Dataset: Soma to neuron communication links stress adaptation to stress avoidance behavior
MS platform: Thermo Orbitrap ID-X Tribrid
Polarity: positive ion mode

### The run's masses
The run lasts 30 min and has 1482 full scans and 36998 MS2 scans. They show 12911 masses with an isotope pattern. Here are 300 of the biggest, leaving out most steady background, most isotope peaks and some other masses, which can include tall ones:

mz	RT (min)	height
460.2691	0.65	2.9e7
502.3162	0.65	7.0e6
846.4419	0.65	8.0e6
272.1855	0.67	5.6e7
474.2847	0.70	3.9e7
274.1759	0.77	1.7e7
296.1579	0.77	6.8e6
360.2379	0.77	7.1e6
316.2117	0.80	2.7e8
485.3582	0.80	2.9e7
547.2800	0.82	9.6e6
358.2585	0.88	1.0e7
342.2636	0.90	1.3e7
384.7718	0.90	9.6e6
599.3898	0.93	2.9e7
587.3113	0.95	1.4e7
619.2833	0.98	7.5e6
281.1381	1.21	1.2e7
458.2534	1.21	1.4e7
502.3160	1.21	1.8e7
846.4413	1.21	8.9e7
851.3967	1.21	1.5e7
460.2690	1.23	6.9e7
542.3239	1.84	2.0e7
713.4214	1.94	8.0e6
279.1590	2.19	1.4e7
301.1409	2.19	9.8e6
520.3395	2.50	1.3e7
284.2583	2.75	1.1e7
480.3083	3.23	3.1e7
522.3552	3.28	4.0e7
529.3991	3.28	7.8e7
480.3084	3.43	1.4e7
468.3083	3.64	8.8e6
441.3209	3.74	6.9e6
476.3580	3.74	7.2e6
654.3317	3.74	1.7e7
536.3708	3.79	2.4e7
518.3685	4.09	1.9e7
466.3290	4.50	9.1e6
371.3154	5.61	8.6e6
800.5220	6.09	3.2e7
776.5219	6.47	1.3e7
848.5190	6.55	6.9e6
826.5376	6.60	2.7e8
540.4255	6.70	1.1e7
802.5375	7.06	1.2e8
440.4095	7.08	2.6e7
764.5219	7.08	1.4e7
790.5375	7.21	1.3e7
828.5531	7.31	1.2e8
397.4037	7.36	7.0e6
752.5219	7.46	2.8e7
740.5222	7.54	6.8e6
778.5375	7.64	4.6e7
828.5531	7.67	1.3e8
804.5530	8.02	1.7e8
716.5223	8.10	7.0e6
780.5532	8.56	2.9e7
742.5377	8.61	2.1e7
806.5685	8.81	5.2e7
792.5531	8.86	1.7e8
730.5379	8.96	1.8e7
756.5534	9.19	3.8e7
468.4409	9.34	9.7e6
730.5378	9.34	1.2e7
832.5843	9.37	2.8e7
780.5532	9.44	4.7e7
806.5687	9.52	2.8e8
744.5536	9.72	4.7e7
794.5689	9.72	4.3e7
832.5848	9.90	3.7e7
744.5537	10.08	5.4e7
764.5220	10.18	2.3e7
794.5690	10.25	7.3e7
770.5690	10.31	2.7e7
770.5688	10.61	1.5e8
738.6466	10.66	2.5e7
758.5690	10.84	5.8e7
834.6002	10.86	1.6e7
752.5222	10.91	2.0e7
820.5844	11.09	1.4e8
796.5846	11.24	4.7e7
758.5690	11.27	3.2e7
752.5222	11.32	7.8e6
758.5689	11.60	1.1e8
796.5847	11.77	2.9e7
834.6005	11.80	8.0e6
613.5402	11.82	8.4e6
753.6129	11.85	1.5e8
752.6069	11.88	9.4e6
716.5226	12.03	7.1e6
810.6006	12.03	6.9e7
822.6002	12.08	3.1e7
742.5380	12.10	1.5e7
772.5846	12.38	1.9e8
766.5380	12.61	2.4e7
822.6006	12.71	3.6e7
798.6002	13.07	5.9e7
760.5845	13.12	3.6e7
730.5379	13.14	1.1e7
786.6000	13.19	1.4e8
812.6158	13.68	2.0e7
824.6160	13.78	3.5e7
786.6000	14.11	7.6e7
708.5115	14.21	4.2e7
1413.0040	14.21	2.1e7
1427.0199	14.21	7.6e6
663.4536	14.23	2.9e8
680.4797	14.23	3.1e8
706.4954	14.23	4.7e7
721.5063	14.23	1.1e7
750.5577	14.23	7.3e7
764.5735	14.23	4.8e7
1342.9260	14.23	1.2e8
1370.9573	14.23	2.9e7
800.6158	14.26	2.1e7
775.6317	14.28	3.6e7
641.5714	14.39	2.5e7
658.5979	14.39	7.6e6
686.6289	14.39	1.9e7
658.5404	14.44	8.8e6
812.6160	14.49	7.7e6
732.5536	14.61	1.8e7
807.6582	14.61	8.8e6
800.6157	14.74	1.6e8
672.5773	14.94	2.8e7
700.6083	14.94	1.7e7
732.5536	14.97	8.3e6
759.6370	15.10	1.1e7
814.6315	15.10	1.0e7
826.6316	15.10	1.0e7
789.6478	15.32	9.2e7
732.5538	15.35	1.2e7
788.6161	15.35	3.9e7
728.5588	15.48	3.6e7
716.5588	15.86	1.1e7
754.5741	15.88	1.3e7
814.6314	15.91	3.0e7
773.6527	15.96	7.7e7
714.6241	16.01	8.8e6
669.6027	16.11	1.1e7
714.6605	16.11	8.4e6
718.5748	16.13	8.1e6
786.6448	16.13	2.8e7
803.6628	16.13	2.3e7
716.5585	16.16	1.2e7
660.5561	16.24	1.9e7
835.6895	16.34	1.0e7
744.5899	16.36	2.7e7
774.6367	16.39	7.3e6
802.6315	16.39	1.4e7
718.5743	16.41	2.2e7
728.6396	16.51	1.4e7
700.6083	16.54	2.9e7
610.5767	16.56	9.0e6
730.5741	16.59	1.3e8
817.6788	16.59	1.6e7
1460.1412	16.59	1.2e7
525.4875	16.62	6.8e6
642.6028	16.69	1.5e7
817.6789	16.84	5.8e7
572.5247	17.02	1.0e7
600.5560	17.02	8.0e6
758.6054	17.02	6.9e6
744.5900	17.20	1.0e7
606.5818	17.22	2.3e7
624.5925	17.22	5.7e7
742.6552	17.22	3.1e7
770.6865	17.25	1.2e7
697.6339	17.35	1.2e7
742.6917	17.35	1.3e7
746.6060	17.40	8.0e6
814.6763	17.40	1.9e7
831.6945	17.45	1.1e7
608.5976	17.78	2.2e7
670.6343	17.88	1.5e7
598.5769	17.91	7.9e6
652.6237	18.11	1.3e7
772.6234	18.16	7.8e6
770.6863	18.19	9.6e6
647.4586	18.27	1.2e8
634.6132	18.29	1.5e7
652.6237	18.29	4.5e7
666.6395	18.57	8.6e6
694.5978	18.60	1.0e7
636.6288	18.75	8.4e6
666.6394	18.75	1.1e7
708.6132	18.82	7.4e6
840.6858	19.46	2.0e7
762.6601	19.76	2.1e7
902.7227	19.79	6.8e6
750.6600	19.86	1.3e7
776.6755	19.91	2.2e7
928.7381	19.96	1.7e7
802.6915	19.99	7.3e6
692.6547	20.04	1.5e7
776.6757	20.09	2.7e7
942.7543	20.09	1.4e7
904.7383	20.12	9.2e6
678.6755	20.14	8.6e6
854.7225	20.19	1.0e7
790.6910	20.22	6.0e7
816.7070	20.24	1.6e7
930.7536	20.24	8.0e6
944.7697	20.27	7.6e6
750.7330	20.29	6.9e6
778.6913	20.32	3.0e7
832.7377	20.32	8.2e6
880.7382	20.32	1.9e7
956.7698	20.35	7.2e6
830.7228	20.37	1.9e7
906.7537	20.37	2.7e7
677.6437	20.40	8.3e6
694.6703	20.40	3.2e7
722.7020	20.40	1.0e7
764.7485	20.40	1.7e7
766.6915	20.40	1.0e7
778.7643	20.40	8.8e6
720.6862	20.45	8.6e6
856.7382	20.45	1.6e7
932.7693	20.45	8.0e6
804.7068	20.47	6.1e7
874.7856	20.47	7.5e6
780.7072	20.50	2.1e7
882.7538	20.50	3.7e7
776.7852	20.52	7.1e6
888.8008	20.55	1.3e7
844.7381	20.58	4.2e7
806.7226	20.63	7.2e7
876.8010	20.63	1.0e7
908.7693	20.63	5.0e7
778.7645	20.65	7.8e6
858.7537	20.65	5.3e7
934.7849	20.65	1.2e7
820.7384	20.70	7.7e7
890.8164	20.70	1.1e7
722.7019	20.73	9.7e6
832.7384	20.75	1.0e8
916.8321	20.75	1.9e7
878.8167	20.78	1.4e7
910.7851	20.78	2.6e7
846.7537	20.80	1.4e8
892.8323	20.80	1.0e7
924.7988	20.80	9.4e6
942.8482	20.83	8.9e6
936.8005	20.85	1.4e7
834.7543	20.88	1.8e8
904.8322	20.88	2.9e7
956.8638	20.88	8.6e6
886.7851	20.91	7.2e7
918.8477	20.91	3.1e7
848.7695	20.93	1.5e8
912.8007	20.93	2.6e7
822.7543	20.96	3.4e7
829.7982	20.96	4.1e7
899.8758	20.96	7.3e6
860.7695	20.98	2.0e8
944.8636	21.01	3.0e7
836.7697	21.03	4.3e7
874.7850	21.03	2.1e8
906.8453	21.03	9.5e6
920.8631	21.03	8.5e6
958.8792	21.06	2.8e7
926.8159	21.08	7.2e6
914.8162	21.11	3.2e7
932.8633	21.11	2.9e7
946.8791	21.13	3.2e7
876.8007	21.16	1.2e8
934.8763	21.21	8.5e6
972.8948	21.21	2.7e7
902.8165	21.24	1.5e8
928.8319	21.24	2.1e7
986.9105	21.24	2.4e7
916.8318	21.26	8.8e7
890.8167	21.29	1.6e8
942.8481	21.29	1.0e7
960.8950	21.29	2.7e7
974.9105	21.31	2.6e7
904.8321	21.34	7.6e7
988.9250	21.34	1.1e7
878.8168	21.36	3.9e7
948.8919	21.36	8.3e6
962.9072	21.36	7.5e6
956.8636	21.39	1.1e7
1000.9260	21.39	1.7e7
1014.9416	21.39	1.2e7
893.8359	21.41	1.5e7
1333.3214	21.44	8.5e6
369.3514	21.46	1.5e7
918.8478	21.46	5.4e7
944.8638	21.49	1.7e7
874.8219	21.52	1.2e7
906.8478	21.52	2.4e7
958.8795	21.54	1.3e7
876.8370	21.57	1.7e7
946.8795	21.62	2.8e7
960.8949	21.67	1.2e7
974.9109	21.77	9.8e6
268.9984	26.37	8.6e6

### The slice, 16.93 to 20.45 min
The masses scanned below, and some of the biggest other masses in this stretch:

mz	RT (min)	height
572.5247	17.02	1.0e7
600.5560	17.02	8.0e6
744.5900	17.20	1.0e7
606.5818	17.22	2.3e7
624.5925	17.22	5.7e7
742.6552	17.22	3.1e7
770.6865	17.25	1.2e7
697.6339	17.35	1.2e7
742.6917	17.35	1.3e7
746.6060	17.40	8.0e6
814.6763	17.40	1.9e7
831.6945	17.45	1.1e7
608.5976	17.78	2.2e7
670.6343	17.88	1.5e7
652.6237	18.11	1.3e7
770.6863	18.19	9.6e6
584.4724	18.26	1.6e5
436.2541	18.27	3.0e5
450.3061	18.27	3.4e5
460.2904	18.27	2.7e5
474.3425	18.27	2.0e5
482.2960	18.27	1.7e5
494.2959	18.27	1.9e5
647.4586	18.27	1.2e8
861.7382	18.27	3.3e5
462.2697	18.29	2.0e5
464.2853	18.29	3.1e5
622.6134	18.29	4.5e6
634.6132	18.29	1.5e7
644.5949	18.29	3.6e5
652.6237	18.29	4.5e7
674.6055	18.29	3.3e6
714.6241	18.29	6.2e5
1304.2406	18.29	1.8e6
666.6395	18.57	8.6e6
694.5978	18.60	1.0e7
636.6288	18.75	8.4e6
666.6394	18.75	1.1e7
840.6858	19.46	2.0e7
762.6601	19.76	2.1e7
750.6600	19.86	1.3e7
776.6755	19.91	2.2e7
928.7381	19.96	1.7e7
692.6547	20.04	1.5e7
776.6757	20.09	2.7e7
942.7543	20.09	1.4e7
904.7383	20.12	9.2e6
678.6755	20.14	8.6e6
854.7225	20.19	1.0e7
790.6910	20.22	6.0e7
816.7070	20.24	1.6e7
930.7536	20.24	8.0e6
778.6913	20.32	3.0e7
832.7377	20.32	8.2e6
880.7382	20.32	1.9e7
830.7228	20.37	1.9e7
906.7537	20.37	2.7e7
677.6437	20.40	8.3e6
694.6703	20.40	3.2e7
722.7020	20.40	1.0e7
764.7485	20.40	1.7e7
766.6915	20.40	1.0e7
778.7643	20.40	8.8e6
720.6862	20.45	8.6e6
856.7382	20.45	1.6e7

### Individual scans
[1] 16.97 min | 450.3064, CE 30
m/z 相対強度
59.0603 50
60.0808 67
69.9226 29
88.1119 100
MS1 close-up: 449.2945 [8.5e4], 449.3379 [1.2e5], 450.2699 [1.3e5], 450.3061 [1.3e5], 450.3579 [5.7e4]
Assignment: Ion formula probably C22H44NO8+. This ion alone may not settle the call. (p = 0.56) The spectrum may be mixed.
Peak assignments: 60.0808 = C3H10N+; 88.1119 = C5H14N+

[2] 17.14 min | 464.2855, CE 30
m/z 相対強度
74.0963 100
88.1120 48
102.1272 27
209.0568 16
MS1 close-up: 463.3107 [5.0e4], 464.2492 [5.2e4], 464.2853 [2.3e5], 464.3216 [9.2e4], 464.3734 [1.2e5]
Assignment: Ion formula probably C22H42NO9+. This ion alone may not settle the call. (p = 0.66) The spectrum may be mixed.
Peak assignments: 74.0963 = C4H12N+; 88.1120 = C5H14N+; 102.1272 = C6H16N+

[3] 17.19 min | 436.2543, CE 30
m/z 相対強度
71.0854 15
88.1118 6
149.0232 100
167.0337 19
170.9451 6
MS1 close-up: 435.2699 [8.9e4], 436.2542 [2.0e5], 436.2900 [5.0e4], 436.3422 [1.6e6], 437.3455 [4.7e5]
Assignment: Fragments with one fitting formula: 88.1118 C5H14N+, 71.0854 C5H11+. The spectrum may be mixed.

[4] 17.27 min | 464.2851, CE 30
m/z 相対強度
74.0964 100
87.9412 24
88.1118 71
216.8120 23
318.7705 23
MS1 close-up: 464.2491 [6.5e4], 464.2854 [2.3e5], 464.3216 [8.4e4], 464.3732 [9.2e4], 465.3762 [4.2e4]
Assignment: Ion formula probably C22H42NO9+. This ion alone may not settle the call. (p = 0.73) The spectrum may be mixed.
Peak assignments: 74.0964 = C4H12N+; 88.1118 = C5H14N+

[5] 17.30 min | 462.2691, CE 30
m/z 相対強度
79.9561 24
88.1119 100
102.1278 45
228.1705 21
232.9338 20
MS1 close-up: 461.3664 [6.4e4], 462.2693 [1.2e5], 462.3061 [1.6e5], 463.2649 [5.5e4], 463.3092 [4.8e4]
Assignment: Fragments with one fitting formula: 102.1278 C6H16N+, 88.1119 C5H14N+. The spectrum may be mixed.

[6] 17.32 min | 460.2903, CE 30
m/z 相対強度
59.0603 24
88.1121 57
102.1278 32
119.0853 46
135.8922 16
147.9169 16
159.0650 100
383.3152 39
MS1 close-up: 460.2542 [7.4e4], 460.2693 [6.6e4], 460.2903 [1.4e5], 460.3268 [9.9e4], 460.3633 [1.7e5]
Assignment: Candidate ion formulas, none certain: C23H42NO8+, score 0.71. Assuming C23H42NO8+: assigned ions: 159.0650 C7H11O4+, 119.0853 C9H11+. The spectrum may be mixed.

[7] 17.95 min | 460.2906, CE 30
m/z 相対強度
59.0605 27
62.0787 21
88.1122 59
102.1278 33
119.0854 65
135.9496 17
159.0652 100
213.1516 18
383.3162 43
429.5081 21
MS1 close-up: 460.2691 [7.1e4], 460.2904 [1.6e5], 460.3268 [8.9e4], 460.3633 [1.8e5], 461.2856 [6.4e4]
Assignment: Candidate ion formulas, none certain: C23H42NO8+, score 0.65. Assuming C23H42NO8+: assigned product ions: 159.0652 C7H11O4+, 119.0854 C9H11+. The spectrum may be mixed.

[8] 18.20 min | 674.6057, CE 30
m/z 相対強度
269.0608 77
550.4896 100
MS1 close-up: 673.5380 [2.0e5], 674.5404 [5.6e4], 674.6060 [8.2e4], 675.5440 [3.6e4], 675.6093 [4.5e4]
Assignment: Composition C41H81NNaO4+; not identified further. This ion alone may not settle the call.

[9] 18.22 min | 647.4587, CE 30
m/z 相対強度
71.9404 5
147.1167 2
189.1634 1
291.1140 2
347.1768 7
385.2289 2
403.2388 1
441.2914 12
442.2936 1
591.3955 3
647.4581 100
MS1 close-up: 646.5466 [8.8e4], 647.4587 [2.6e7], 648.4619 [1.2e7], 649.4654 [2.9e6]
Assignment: [M+H]+ of C42H63O3P; best candidate, uncertain: Irgafos 168, CC(C)(C)c1ccc(OP(Oc2ccc(C(C)(C)C)cc2C(C)(C)C)Oc2ccc(C(C)(C)C)cc2C(C)(C)C)c(C(C)(C)C)c1. (p = 0.60). Class: Benzene and substituted derivatives.
Peak assignments: 147.1167 = C11H15+; 189.1634 = C14H21+; 291.1140 = C16H20O3P+; 347.1768 = C20H28O3P+; 403.2388 = C24H36O3P+; 591.3955 = C38H56O3P+ (loss of C4H8); 647.4581 = precursor
Candidates for C42H63O3P [M+H]+, with the chance of each: 0.60 Irgafos 168, CC(C)(C)c1ccc(OP(Oc2ccc(C(C)(C)C)cc2C(C)(C)C)Oc2ccc(C(C)(C)C)cc2C(C)(C)C)c(C(C)(C)C)c1; 0.04 tris(3,5-ditert-butylphenyl) phosphite, CC(C)(C)c1cc(OP(Oc2cc(C(C)(C)C)cc(C(C)(C)C)c2)Oc2cc(C(C)(C)C)cc(C(C)(C)C)c2)cc(C(C)(C)C)c1; 0.36 none of these

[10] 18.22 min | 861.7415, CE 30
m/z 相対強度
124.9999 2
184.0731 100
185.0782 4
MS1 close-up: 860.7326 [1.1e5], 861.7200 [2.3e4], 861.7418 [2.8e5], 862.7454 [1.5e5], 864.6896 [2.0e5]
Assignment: [M+H]+ of SM 44:0;O3, C49H101N2O7P. (p = 0.99).
Peak assignments: 184.0731 = C5H15NO4P+

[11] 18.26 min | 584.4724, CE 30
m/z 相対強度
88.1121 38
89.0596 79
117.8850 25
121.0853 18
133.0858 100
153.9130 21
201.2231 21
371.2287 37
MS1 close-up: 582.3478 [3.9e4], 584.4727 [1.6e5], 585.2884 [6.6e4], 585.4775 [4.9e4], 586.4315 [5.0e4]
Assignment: Composition C30H66NO9+; not identified further. (p = 0.97). Class: Organooxygen compounds.
Peak assignments: 89.0596 = C4H9O2+; 121.0853 = C5H13O3+; 133.0858 = C6H13O3+

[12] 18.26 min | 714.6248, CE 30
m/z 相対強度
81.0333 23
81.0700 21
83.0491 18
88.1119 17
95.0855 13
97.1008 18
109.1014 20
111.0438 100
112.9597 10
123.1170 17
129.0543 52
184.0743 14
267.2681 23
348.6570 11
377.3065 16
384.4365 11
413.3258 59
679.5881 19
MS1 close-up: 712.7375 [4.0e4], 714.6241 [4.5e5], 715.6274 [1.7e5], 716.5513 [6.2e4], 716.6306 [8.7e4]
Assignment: Composition C42H84NO7+; not identified further. (p = 0.99).
Peak assignments: 81.0333 = C5H5O+; 81.0700 = C6H9+; 83.0491 = C5H7O+; 95.0855 = C7H11+; 97.1008 = C7H13+; 109.1014 = C8H13+; 111.0438 = C6H7O2+; 123.1170 = C9H15+; 129.0543 = C6H9O3+; 267.2681 = C18H35O+; 377.3065 = C27H39N+•; 413.3258 = C24H45O5+

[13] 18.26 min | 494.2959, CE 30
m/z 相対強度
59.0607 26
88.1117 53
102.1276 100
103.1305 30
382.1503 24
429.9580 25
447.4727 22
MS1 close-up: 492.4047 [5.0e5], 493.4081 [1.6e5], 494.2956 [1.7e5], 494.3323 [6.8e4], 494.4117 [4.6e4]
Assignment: Fragments with one fitting formula: 102.1276 C6H16N+, 88.1117 C5H14N+, 59.0607 C2H7N2+.

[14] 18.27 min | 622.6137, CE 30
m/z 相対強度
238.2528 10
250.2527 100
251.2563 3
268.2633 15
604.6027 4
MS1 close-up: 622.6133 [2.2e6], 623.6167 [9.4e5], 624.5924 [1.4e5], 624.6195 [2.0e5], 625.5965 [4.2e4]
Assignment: Composition C40H80NO3+; not identified further. (p = 1.00). Class: Sphingolipids.
Peak assignments: 238.2528 = C16H32N+; 250.2527 = C17H32N+; 268.2633 = C17H34NO+; 604.6027 = C40H78NO2+ (loss of H2O)

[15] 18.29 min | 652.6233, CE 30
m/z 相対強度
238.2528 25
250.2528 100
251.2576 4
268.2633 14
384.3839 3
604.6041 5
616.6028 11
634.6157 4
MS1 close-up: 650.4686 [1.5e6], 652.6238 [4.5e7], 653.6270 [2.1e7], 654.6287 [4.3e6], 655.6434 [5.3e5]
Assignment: Ion C41H82NO4+, likely [M+H]+ of C41H81NO4; structure open. (p = 0.99). Class: Sphingolipids.
Peak assignments: 238.2528 = C16H32N+; 250.2528 = C17H32N+; 268.2633 = C17H34NO+; 616.6028 = C41H78NO2+ (loss of 2 H2O)

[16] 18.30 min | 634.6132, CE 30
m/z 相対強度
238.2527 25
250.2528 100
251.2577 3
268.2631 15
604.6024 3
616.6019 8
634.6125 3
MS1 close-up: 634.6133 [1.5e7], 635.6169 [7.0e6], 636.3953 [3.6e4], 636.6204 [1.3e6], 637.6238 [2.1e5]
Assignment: Appears at about the same time as scan 15, and the two masses fit one molecule, C41H81NO4, as [M+H]+ there and [M+H-H2O]+ here. The ion is then C41H80NO3+.
Peak assignments: 238.2527 = C16H32N+; 250.2528 = C17H32N+; 268.2631 = C17H34NO+; 616.6019 = C41H78NO2+ (loss of H2O); 634.6125 = precursor

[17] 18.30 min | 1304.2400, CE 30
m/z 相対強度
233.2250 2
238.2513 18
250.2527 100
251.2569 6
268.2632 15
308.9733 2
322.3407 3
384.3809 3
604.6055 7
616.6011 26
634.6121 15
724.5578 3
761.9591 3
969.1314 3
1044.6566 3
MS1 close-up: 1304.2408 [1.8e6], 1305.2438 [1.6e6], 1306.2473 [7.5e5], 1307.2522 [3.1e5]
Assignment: Appears at about the same time as scan 15, and the two masses fit one molecule, C41H81NO4, as [M+H]+ there and [2M+H]+ here. The ion is then C82H163N2O8+.
Peak assignments: 250.2527 = C17H32N+; 268.2632 = C17H34NO+

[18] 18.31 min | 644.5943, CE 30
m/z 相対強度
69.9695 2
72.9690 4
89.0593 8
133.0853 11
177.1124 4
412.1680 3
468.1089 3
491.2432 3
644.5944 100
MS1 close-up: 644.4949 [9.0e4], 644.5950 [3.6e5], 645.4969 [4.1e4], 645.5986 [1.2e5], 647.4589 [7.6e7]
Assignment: A weak lead: Cer 40:1;O2, C40H79NO3, [M+Na]+. A better scan would help confirm this. (p = 0.66)

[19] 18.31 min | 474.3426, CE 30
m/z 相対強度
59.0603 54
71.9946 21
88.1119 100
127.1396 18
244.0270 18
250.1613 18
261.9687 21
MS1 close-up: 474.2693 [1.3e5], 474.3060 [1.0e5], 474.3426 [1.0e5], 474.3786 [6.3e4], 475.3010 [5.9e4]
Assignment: Fragments with one fitting formula: 88.1119 C5H14N+, 59.0603 C2H7N2+. The spectrum may be mixed.

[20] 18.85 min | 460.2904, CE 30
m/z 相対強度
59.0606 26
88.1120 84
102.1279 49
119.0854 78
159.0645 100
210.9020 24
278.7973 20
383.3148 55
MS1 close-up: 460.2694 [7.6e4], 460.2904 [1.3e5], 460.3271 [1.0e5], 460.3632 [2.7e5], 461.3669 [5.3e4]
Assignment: Candidate ion formulas, none certain: C23H42NO8+, score 0.79. Assuming C23H42NO8+: assigned ions: 159.0645 C7H11O4+, 119.0854 C9H11+. The spectrum may be mixed.

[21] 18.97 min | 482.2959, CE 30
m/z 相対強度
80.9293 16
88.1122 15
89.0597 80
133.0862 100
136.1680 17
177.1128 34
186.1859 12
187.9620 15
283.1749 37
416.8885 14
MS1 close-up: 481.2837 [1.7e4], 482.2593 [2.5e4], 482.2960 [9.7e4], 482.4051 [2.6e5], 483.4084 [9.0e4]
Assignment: Composition C22H44NO10+; not identified further. (p = 0.97).
Peak assignments: 88.1122 = C5H14N+; 89.0597 = C4H9O2+; 133.0862 = C6H13O3+; 177.1128 = C8H17O4+; 186.1859 = C11H24NO+; 283.1749 = C12H27O7+ (loss of C10H17NO3)

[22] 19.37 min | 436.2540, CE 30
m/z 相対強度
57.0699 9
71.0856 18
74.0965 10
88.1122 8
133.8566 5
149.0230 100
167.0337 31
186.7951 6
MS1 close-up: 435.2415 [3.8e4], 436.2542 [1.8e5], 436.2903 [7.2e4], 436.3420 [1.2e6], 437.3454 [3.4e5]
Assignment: Fragments with one fitting formula: 88.1122 C5H14N+, 74.0965 C4H12N+, 71.0856 C5H11+, 57.0699 C4H9+. The spectrum may be mixed.

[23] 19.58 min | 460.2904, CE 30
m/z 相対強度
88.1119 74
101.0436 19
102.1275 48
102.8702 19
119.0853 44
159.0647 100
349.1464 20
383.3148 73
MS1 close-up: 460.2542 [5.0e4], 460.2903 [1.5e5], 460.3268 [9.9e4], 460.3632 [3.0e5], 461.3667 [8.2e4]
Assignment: Fragments with one fitting formula: 159.0647 C7H11O4+, 119.0853 C9H11+, 102.1275 C6H16N+, 88.1119 C5H14N+. The spectrum may be mixed.

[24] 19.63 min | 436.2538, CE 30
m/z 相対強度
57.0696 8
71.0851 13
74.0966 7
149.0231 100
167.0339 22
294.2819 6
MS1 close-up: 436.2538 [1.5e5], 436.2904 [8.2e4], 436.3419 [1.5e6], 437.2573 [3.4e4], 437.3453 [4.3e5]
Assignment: Fragments with one fitting formula: 74.0966 C4H12N+, 71.0851 C5H11+, 57.0696 C4H9+. The spectrum may be mixed.

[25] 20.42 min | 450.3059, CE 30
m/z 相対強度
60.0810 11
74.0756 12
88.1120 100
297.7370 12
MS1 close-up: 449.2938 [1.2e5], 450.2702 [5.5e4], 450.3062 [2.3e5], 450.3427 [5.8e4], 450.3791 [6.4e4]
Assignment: Ion formula probably C22H44NO8+. This ion alone may not settle the call. (p = 0.69).
Peak assignments: 60.0810 = C3H10N+; 88.1120 = C5H14N+

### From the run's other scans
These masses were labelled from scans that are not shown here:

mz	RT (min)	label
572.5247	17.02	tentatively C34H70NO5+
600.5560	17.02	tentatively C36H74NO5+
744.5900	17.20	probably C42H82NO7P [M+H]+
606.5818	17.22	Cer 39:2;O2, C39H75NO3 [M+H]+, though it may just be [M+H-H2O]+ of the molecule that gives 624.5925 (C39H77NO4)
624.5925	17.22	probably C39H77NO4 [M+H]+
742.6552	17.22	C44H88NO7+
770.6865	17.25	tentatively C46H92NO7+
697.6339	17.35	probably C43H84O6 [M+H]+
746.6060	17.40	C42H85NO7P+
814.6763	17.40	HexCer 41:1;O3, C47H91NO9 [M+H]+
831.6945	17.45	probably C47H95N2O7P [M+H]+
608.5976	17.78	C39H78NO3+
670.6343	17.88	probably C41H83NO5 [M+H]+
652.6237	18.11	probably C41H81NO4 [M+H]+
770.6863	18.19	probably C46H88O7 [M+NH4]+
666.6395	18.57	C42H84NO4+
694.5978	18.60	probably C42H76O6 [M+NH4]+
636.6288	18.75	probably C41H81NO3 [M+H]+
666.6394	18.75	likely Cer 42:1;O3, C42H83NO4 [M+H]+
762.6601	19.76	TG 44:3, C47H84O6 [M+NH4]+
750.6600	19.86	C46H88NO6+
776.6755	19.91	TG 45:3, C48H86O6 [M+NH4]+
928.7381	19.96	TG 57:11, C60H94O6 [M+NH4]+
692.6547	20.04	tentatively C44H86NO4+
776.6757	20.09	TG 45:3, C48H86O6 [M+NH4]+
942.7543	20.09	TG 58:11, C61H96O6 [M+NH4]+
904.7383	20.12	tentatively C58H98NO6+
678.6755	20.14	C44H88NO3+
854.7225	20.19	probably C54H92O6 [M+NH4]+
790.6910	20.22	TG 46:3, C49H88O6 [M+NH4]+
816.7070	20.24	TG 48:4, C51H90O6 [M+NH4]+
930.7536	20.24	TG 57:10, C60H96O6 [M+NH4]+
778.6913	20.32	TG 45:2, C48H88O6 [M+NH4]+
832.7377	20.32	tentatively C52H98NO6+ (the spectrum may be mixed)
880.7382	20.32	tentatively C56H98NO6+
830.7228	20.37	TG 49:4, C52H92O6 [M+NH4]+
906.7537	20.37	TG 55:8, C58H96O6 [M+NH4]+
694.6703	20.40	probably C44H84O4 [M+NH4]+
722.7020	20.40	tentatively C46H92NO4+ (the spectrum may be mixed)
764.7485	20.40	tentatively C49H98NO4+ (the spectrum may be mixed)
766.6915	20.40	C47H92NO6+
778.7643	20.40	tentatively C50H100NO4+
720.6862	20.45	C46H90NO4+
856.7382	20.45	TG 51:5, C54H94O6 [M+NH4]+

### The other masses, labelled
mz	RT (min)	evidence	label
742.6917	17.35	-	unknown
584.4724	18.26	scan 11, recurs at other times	C30H66NO9+ (perhaps background, or a peak's tail)
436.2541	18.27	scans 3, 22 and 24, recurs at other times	unknown (perhaps background, or a peak's tail)
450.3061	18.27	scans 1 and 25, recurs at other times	tentatively C22H44NO8+ (the spectrum may be mixed) (perhaps background, or a peak's tail)
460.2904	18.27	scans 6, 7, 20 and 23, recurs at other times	unknown (perhaps background, or a peak's tail)
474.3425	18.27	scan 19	unknown
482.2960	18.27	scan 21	C22H44NO10+
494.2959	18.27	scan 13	unknown
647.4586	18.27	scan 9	tentatively Irgafos 168, C42H63O3P [M+H]+, usually a lab contaminant
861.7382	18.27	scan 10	SM 44:0;O3, C49H101N2O7P [M+H]+
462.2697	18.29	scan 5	unknown
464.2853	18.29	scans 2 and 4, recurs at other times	tentatively C22H42NO9+ (the spectrum may be mixed) (perhaps background, or a peak's tail)
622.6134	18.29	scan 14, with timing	probably [M+H]+ of the molecule that gives 644.5949 (tentatively Cer 40:1;O2)
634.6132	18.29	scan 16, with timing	probably [M+H-H2O]+ of the molecule that gives 652.6237 (C41H81NO4)
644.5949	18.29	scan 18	tentatively Cer 40:1;O2, C40H79NO3 [M+Na]+
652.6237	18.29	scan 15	probably C41H81NO4 [M+H]+
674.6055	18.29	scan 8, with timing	probably [M+Na]+ of the molecule that gives 652.6237 (C41H81NO4)
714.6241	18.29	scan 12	C42H84NO7+
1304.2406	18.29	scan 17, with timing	probably [2M+H]+ of the molecule that gives 652.6237 (C41H81NO4)
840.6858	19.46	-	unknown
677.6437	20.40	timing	probably [M+H]+ of the molecule that gives 694.6703 (C44H84O4)

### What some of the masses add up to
- At 18.29 min, 2 masses probably come from one molecule, tentatively Cer 40:1;O2 (C40H79NO3): 644.5949 [M+Na]+ and 622.6134 [M+H]+.
- At 18.29 min, 4 masses probably come from one molecule, C41H81NO4: 652.6237 [M+H]+, 674.6055 [M+Na]+, 634.6132 [M+H-H2O]+ and 1304.2406 [2M+H]+.
- At 20.40 min, 2 masses probably come from one molecule, C44H84O4: 694.6703 [M+NH4]+ and 677.6437 [M+H]+.